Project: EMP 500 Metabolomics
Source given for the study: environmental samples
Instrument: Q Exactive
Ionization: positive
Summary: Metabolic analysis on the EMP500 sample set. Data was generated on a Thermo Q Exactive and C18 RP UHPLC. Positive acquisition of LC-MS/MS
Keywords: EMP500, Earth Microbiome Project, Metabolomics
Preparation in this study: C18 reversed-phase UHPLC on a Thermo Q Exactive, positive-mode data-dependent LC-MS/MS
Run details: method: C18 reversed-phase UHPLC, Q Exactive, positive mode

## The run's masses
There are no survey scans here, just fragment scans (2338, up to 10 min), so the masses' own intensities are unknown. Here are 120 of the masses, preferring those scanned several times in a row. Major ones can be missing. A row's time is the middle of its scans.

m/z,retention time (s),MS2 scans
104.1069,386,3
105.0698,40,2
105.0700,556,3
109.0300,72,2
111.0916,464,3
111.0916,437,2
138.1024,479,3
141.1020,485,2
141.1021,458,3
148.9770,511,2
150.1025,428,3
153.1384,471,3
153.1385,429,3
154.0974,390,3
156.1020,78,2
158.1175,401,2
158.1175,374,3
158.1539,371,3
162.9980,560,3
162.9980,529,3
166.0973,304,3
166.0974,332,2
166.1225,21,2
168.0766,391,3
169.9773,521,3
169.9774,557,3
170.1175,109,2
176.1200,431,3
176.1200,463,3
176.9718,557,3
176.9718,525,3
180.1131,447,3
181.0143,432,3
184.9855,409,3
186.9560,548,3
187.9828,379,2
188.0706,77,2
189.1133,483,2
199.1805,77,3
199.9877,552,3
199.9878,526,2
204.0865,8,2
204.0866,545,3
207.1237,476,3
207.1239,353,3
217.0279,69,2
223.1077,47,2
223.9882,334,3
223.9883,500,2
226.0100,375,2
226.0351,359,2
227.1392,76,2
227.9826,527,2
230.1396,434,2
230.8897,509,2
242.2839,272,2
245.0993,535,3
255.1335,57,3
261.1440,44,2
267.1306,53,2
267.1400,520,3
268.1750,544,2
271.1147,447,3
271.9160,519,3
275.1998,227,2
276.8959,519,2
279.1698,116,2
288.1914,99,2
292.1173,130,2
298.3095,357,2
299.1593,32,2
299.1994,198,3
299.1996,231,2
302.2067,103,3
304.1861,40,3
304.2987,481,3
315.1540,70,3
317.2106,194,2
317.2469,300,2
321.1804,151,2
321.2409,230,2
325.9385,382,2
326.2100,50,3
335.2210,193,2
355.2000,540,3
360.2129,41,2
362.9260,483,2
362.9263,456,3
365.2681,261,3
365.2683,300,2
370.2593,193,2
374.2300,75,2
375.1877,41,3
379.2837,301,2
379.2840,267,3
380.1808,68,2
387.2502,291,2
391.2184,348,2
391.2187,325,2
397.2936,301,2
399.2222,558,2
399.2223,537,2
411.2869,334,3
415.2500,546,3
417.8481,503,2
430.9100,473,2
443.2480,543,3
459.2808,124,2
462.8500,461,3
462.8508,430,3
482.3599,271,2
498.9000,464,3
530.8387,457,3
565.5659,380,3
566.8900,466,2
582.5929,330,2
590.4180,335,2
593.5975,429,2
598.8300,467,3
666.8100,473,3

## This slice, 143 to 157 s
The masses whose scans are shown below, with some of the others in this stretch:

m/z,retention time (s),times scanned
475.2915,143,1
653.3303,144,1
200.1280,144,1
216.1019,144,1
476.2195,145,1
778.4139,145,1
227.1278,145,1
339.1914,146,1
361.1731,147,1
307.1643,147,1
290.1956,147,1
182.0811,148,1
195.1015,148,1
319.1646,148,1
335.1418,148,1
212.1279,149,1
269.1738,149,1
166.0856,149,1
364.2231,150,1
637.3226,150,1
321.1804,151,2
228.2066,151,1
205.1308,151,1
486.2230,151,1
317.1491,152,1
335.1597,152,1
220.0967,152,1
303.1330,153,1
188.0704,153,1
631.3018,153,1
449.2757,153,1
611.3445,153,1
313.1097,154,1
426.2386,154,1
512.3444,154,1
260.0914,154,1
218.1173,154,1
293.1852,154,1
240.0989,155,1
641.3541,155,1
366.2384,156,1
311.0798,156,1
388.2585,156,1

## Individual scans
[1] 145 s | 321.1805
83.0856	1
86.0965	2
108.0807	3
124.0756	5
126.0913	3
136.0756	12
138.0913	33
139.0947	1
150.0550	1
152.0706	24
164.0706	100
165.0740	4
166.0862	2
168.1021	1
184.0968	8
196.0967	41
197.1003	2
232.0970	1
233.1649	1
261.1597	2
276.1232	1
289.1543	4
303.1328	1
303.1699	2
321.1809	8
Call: Ion formula probably C17H25N2O4+. Another ion of the same compound would help confirm this.
Annotated peaks: 321.1809 = C17H25N2O4+ (precursor); 289.1543 = C16H21N2O3+ (CH4O lost); 196.0967 = C10H14NO3+; 184.0968 = C9H14NO3+; 164.0706 = C9H10NO2+; 152.0706 = C8H10NO2+; 138.0913 = C8H12NO+; 136.0756 = C8H10NO+; 124.0756 = C7H10NO+

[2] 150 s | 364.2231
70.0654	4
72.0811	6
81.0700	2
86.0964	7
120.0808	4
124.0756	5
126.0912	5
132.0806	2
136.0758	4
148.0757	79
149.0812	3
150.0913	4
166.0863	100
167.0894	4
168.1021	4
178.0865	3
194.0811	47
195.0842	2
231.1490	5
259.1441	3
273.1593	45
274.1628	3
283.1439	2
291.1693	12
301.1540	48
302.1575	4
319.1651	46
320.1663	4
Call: Ion C19H30N3O4+, likely [M+H]+ of C19H29N3O4; structure open. This scan alone may not settle the call.
Annotated peaks: 319.1651 = C17H23N2O4+ (C2H7N lost); 301.1540 = C17H21N2O3+; 291.1693 = C16H23N2O3+ (C3H7NO lost); 273.1593 = C16H21N2O2+ (C3H9NO2 lost); 231.1490 = C14H19N2O+; 194.0811 = C10H12NO3+; 166.0863 = C9H12NO2+; 150.0913 = C9H12NO+; 148.0757 = C9H10NO+; 136.0758 = C8H10NO+; 126.0912 = C7H12NO+; 124.0756 = C7H10NO+; 120.0808 = C8H10N+; 86.0964 = C5H12N+; 72.0811 = C4H10N+; 70.0654 = C4H8N+
Candidates for C19H29N3O4 [M+H]+, with the chance of each: 0.11 COC(=O)C(CC(C)C)NC(=O)C(Cc1ccccc1)NC(=O)C(C)N (in silico); 0.89 not listed

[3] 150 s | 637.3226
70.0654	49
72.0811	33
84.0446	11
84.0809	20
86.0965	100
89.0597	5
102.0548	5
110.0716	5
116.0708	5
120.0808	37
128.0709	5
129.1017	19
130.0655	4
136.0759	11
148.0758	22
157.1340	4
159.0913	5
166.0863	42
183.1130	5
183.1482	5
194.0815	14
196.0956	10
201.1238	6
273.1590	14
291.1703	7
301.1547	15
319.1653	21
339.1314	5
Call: Ion C34H45N4O8+, likely [2M+H]+ of C17H22N2O4; structure open. Another ion of the same compound would help confirm this.
Annotated peaks: 319.1653 = C17H23N2O4+; 301.1547 = C17H21N2O3+; 291.1703 = C16H23N2O3+; 273.1590 = C16H21N2O2+; 201.1238 = C9H17N2O3+; 194.0815 = C10H12NO3+; 183.1482 = C10H19N2O+; 183.1130 = C9H15N2O2+; 166.0863 = C9H12NO2+; 159.0913 = C10H11N2+; 157.1340 = C8H17N2O+; 148.0758 = C9H10NO+; 136.0759 = C8H10NO+; 130.0655 = C9H8N+; 129.1017 = C6H13N2O+; 128.0709 = C6H10NO2+; 120.0808 = C8H10N+; 116.0708 = C5H10NO2+; 110.0716 = C5H8N3+; 102.0548 = C4H8NO2+; 86.0965 = C5H12N+; 84.0809 = C5H10N+; 84.0446 = C4H6NO+; 72.0811 = C4H10N+; 70.0654 = C4H8N+

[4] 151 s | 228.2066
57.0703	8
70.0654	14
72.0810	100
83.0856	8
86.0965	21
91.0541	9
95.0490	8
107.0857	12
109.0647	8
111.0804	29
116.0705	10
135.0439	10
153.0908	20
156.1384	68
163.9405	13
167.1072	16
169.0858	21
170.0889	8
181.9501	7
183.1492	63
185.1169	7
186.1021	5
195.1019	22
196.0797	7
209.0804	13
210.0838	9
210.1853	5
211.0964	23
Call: The ion is C12H26N3O+. This scan alone may not settle the call.
Annotated peaks: 183.1492 = C10H19N2O+ (C2H7N lost); 156.1384 = C9H18NO+ (C3H8N2 lost); 111.0804 = C7H11O+; 109.0647 = C7H9O+; 107.0857 = C8H11+; 95.0490 = C6H7O+; 91.0541 = C7H7+; 86.0965 = C5H12N+; 83.0856 = C6H11+; 72.0810 = C4H10N+; 70.0654 = C4H8N+; 57.0703 = C4H9+

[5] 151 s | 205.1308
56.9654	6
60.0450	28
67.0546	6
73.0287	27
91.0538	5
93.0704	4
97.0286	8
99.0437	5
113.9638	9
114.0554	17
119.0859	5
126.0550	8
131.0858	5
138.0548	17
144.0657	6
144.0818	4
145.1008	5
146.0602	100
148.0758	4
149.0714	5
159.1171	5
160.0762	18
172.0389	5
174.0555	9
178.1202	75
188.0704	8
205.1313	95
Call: Ion formula probably C10H18N2NaO+. This scan alone may not settle the call.

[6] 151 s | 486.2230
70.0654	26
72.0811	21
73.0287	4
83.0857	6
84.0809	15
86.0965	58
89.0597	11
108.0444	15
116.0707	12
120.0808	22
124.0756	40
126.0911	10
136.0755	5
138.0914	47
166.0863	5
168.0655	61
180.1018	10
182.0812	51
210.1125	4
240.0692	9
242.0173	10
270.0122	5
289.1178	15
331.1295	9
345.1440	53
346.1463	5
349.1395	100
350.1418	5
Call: Ion formula probably C25H32N3O7+.
Annotated peaks: 349.1395 = C17H21N2O6+; 345.1440 = C18H21N2O5+; 331.1295 = C17H19N2O5+; 289.1178 = C15H17N2O4+; 242.0173 = C8H6N2O7+•; 210.1125 = C11H16NO3+; 182.0812 = C9H12NO3+; 180.1018 = C10H14NO2+; 168.0655 = C8H10NO3+; 166.0863 = C9H12NO2+; 138.0914 = C8H12NO+; 136.0755 = C8H10NO+; 126.0911 = C7H12NO+; 124.0756 = C7H10NO+; 120.0808 = C8H10N+; 116.0707 = C5H10NO2+; 108.0444 = C6H6NO+; 86.0965 = C5H12N+; 84.0809 = C5H10N+; 83.0857 = C6H11+; 73.0287 = C3H5O2+; 72.0811 = C4H10N+; 70.0654 = C4H8N+

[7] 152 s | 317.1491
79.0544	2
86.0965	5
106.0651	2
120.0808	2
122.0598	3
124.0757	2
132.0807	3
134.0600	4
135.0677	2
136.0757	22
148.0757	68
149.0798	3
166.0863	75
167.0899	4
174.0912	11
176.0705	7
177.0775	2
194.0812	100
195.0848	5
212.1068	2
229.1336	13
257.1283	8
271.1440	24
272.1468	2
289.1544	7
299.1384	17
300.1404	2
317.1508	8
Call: Ion C17H21N2O4+, likely [M+H]+ of C17H20N2O4; structure open.
Annotated peaks: 317.1508 = C17H21N2O4+ (precursor); 299.1384 = C17H19N2O3+ (H2O lost); 289.1544 = C16H21N2O3+ (CO lost); 271.1440 = C16H19N2O2+ (CH2O2 lost); 257.1283 = C15H17N2O2+ (C2H4O2 lost); 229.1336 = C14H17N2O+ (C3H4O3 lost); 194.0812 = C10H12NO3+; 176.0705 = C10H10NO2+; 174.0912 = C11H12NO+; 166.0863 = C9H12NO2+; 148.0757 = C9H10NO+; 136.0757 = C8H10NO+; 134.0600 = C8H8NO+; 86.0965 = C5H12N+
Candidates for C17H20N2O4 [M+H]+, with the chance of each: 0.13 Cc1c(C=O)[nH]c(Cc2[nH]c(C=O)c(C)c2CCC(=O)O)c1C (in silico); 0.03 Cc1c(C=O)[nH]c(Cc2[nH]c(C=O)c(CCC(=O)O)c2C)c1C (in silico); 0.84 not listed

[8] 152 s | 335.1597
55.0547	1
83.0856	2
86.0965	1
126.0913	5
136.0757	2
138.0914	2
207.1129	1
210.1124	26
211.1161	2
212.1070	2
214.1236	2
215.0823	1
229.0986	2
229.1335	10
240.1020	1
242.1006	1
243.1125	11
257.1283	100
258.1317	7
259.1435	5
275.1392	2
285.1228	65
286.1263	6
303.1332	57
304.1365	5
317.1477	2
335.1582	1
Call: Ion C17H23N2O5+, likely [M+H]+ of C17H22N2O5; structure open.
Annotated peaks: 335.1582 = C17H23N2O5+ (precursor); 303.1332 = C16H19N2O4+ (CH4O lost); 285.1228 = C16H17N2O3+; 259.1435 = C15H19N2O2+ (C2H4O3 lost); 257.1283 = C15H17N2O2+ (C2H6O3 lost); 243.1125 = C14H15N2O2+ (C3H8O3 lost); 229.1335 = C14H17N2O+; 210.1124 = C11H16NO3+; 126.0913 = C7H12NO+

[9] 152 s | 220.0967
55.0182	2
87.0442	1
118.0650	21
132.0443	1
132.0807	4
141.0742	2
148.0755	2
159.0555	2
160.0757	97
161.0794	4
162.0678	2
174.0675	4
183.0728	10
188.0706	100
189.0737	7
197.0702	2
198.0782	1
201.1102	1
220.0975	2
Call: The ion is C12H14NO3+.
Annotated peaks: 220.0975 = C12H14NO3+ (precursor); 188.0706 = C11H10NO2+ (CH4O lost); 160.0757 = C10H10NO+ (C2H4O2 lost); 132.0807 = C9H10N+ (C3H4O3 lost); 118.0650 = C8H8N+

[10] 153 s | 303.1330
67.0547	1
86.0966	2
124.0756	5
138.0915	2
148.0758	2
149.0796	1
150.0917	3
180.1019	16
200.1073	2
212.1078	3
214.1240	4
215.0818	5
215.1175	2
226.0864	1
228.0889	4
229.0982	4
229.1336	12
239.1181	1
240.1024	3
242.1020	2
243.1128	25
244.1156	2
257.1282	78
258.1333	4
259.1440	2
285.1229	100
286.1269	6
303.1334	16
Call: The ion is C16H19N2O4+.
Annotated peaks: 303.1334 = C16H19N2O4+ (precursor); 285.1229 = C16H17N2O3+ (H2O lost); 257.1282 = C15H17N2O2+ (CH2O2 lost); 243.1128 = C14H15N2O2+ (C2H4O2 lost); 229.1336 = C14H17N2O+ (C2H2O3 lost); 229.0982 = C13H13N2O2+ (C3H6O2 lost); 215.0818 = C12H11N2O2+ (C4H8O2 lost); 180.1019 = C10H14NO2+; 124.0756 = C7H10NO+

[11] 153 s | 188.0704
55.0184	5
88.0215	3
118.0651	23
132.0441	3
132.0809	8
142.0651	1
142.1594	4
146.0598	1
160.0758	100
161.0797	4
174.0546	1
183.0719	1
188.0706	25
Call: The ion is C11H10NO2+.
Annotated peaks: 188.0706 = C11H10NO2+ (precursor); 160.0758 = C10H10NO+ (CO lost); 132.0809 = C9H10N+ (C2O2 lost); 118.0651 = C8H8N+ (C3H2O2 lost); 55.0184 = C3H3O+

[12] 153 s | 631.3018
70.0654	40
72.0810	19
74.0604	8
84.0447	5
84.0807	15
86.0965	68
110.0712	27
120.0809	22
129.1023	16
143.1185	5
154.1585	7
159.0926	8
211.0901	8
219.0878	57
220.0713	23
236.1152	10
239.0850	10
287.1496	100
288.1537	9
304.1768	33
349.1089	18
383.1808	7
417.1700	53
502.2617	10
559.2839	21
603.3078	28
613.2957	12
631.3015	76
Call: Mass differences fit CO to 603.3078. Low-mass fragments fit 154.1585 C10H20N+, 129.1023 C6H13N2O+, 120.0809 C8H10N+, 110.0712 C5H8N3+, 86.0965 C5H12N+, 84.0807 C5H10N+, 74.0604 C3H8NO+, 72.0810 C4H10N+, 70.0654 C4H8N+. Often a marker: 120.0809 (phenylalanine immonium), 110.0712 (histidine immonium), 86.0965 (leucine or isoleucine immonium); isomers are possible. Tentative formulas, best first: C24H47N4O15+, score 0.40; C37H39N6O4+, score 0.09. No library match.

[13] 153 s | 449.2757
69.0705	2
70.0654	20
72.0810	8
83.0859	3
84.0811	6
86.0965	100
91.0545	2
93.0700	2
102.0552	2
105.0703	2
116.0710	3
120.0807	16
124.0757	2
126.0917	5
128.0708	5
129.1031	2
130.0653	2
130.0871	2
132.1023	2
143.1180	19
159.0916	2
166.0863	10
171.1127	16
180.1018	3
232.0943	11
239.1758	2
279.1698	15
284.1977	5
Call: Ion C23H37N4O5+, likely [M+H]+ of C23H36N4O5; structure open.
Annotated peaks: 284.1977 = C14H26N3O3+; 279.1698 = C15H23N2O3+; 171.1127 = C8H15N2O2+; 166.0863 = C9H12NO2+; 143.1180 = C7H15N2O+; 128.0708 = C6H10NO2+; 126.0917 = C7H12NO+; 120.0807 = C8H10N+; 86.0965 = C5H12N+; 84.0811 = C5H10N+; 72.0810 = C4H10N+; 70.0654 = C4H8N+

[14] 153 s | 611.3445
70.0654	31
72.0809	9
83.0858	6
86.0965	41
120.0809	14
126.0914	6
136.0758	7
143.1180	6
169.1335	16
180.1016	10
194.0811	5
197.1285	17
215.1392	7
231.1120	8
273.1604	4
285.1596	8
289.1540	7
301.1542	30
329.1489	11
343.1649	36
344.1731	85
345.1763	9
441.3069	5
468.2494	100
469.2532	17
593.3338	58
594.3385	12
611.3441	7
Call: Ion formula probably C33H47N4O7+.
Annotated peaks: 611.3441 = C33H47N4O7+ (precursor); 593.3338 = C33H45N4O6+ (H2O lost); 468.2494 = C26H34N3O5+; 441.3069 = C22H41N4O5+; 344.1731 = C19H24N2O4+•; 343.1649 = C19H23N2O4+; 329.1489 = C18H21N2O4+; 301.1542 = C17H21N2O3+; 289.1540 = C16H21N2O3+; 285.1596 = C17H21N2O2+; 273.1604 = C16H21N2O2+; 231.1120 = C13H15N2O2+; 215.1392 = C10H19N2O3+; 197.1285 = C10H17N2O2+; 194.0811 = C10H12NO3+; 180.1016 = C10H14NO2+; 169.1335 = C9H17N2O+; 143.1180 = C7H15N2O+; 136.0758 = C8H10NO+; 126.0914 = C7H12NO+; 120.0809 = C8H10N+; 86.0965 = C5H12N+; 83.0858 = C6H11+; 72.0809 = C4H10N+; 70.0654 = C4H8N+

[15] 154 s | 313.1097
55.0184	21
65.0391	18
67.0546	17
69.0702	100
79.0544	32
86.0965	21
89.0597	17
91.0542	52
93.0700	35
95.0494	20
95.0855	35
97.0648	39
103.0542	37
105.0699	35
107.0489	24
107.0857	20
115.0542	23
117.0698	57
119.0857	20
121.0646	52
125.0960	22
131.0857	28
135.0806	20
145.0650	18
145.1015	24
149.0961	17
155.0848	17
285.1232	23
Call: Low-mass fragments fit 155.0848 C12H11+, 149.0961 C10H13O+, 145.1015 C11H13+, 135.0806 C9H11O+, 131.0857 C10H11+, 125.0960 C8H13O+, 121.0646 C8H9O+, 119.0857 C9H11+, 117.0698 C9H9+, 115.0542 C9H7+, 107.0857 C8H11+, 105.0699 C8H9+, 103.0542 C8H7+, 97.0648 C6H9O+, 95.0855 C7H11+, 95.0494 C6H7O+, 93.0700 C7H9+, 91.0542 C7H7+, 89.0597 C4H9O2+, 86.0965 C5H12N+, 79.0544 C6H7+, 69.0702 C5H9+, 67.0546 C5H7+, 65.0391 C5H5+, 55.0184 C3H3O+. Often a marker: 91.0542 (benzyl or tropylium), 89.0597 (polyethylene glycol unit), 86.0965 (leucine or isoleucine immonium); isomers are possible. No formula scored well. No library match.

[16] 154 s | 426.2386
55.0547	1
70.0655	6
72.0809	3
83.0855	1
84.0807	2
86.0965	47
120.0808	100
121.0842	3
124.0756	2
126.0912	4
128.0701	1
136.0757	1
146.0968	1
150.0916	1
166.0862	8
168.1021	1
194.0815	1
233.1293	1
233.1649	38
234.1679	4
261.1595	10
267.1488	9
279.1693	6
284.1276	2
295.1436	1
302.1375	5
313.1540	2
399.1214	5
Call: Ion C24H32N3O4+, likely [M+H]+ of C24H31N3O4; structure open. Likely class: Polypeptides.
Annotated peaks: 302.1375 = C17H20NO4+; 279.1693 = C15H23N2O3+; 267.1488 = C17H19N2O+; 261.1595 = C15H21N2O2+; 233.1649 = C14H21N2O+; 166.0862 = C9H12NO2+; 120.0808 = C8H10N+; 86.0965 = C5H12N+; 70.0655 = C4H8N+
Candidates for C24H31N3O4 [M+H]+, with the chance of each: 0.25 Phe-Leu-Phe, CC(C)CC(NC(=O)C(N)Cc1ccccc1)C(=O)NC(Cc1ccccc1)C(=O)O; 0.14 Leu-Phe-Phe, CC(C)CC(N)C(=O)NC(Cc1ccccc1)C(=O)NC(Cc1ccccc1)C(=O)O; 0.04 Phe-Phe-Leu, CC(C)CC(NC(=O)C(Cc1ccccc1)NC(=O)C(N)Cc1ccccc1)C(=O)O; 0.03 Phe-Ile-Phe, CCC(C)C(NC(=O)C(N)Cc1ccccc1)C(=O)NC(Cc1ccccc1)C(=O)O; 0.54 not listed

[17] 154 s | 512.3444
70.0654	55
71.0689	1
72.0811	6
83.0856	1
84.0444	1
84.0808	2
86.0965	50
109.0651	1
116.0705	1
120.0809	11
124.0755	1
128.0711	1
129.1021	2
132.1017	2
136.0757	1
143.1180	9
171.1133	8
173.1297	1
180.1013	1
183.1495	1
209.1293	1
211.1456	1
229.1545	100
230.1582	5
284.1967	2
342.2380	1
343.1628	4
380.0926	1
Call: Ion C25H46N5O6+, likely [M+H]+ of C25H45N5O6; structure open.
Annotated peaks: 229.1545 = C11H21N2O3+; 171.1133 = C8H15N2O2+; 143.1180 = C7H15N2O+; 120.0809 = C8H10N+; 86.0965 = C5H12N+; 72.0811 = C4H10N+; 70.0654 = C4H8N+

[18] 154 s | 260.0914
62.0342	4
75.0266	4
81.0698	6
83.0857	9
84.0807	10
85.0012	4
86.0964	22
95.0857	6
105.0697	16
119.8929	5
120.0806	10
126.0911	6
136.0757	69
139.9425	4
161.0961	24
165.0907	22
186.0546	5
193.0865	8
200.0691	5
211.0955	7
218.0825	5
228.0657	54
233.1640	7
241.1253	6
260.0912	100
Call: Ion formula probably C14H14NO4+.
Annotated peaks: 260.0912 = C14H14NO4+ (precursor); 228.0657 = C13H10NO3+ (CH4O lost); 193.0865 = C11H13O3+ (C3HNO lost); 186.0546 = C11H8NO2+ (C3H6O2 lost); 161.0961 = C11H13O+ (C3HNO3 lost); 136.0757 = C8H10NO+; 120.0806 = C8H10N+; 105.0697 = C8H9+; 81.0698 = C6H9+

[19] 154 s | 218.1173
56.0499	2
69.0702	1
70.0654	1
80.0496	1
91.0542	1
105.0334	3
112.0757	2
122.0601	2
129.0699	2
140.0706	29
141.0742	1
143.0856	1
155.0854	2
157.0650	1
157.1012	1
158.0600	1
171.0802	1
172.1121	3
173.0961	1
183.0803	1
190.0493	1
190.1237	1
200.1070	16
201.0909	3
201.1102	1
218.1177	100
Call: Ion C13H16NO2+, likely [M+H]+ of C13H15NO2; structure open.
Annotated peaks: 218.1177 = C13H16NO2+ (precursor); 201.0909 = C13H13O2+ (NH3 lost); 200.1070 = C13H14NO+ (H2O lost); 173.0961 = C12H13O+ (CH3NO lost); 172.1121 = C12H14N+ (CH2O2 lost); 157.0650 = C11H9O+ (C2H7NO lost); 155.0854 = C12H11+ (CH5NO2 lost); 140.0706 = C7H10NO2+ (C6H6 lost); 129.0699 = C10H9+ (C3H7NO2 lost); 122.0601 = C7H8NO+ (C6H8O lost); 112.0757 = C6H10NO+; 105.0334 = C7H5O+; 80.0496 = C5H6N+; 70.0654 = C4H8N+; 69.0702 = C5H9+; 56.0499 = C3H6N+
Candidates for C13H15NO2 [M+H]+, with the chance of each: 0.35 3-benzoylazepan-2-one, O=C1NCCCCC1C(=O)c1ccccc1; 0.04 3-phenacylpiperidin-2-one, O=C(CC1CCCNC1=O)c1ccccc1 (in silico); 0.61 not listed

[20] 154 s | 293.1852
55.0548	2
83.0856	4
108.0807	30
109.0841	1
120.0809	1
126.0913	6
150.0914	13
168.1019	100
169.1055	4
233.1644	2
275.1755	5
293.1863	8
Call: The ion is C16H25N2O3+.
Annotated peaks: 293.1863 = C16H25N2O3+ (precursor); 275.1755 = C16H23N2O2+ (H2O lost); 168.1019 = C9H14NO2+; 150.0914 = C9H12NO+; 126.0913 = C7H12NO+; 108.0807 = C7H10N+; 83.0856 = C6H11+

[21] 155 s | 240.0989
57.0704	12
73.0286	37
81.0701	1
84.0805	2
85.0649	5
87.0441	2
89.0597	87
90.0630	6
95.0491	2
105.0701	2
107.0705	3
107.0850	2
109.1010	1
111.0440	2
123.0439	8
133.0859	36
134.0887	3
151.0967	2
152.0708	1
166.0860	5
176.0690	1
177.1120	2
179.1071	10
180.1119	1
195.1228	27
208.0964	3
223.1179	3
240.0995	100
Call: Elutes with scan 19, and the two masses fit one molecule, C13H15NO2, as [M+H]+ there and [M+Na]+ here. From this scan alone: Low-mass fragments fit 133.0859 C6H13O3+, 89.0597 C4H9O2+, 85.0649 C5H9O+, 73.0286 C3H5O2+, 57.0704 C4H9+. Often a marker: 133.0859 (polyethylene glycol unit), 89.0597 (polyethylene glycol unit); isomers are possible. Tentative formulas, best first: C8H19NO5P+, score 0.49. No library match.

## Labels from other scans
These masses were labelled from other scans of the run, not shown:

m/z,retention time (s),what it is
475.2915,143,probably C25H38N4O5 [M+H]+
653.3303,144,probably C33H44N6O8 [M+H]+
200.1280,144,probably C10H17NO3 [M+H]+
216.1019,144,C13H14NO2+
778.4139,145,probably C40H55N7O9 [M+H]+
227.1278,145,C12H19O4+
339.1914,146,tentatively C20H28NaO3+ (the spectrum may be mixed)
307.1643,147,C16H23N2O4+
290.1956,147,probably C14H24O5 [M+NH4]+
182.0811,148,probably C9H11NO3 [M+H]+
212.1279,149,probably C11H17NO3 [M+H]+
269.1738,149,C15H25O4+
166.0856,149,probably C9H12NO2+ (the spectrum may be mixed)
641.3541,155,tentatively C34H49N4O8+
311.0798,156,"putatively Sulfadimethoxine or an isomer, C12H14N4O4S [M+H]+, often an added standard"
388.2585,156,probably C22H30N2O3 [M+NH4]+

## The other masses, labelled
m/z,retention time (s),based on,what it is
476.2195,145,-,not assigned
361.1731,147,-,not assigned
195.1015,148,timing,probably [M+H-NH3]+ of the molecule that gives 212.1279 (C11H17NO3)
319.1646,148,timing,probably [M+H]+ of the molecule that gives 637.3226 (C17H22N2O4)
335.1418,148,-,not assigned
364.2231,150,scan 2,probably C19H29N3O4 [M+H]+
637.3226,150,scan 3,probably C17H22N2O4 [2M+H]+
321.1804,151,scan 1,tentatively C17H25N2O4+
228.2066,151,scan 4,probably C12H26N3O+
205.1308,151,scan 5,tentatively C10H18N2NaO+
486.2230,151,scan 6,tentatively C25H32N3O7+
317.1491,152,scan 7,probably C17H20N2O4 [M+H]+
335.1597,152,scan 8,probably C17H22N2O5 [M+H]+
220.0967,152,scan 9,C12H14NO3+
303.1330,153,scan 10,C16H19N2O4+
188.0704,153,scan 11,C11H10NO2+
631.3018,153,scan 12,not assigned
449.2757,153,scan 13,probably C23H36N4O5 [M+H]+
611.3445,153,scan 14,tentatively C33H47N4O7+
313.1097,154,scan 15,not assigned
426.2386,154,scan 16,probably C24H31N3O4 [M+H]+
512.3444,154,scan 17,probably C25H45N5O6 [M+H]+
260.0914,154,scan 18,tentatively C14H14NO4+
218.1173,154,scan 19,probably C13H15NO2 [M+H]+
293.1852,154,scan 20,C16H25N2O3+
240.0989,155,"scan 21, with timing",probably [M+Na]+ of the molecule that gives 218.1173 (C13H15NO2)
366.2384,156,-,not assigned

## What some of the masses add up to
- At 149 s, 2 masses probably come from one molecule, C11H17NO3: 212.1279 [M+H]+ and 195.1015 [M+H-NH3]+.
- At 150 s, 2 masses probably come from one molecule, C17H22N2O4: 637.3226 [2M+H]+ and 319.1646 [M+H]+.
- At 154 s, 2 masses probably come from one molecule, C13H15NO2: 218.1173 [M+H]+ and 240.0989 [M+Na]+.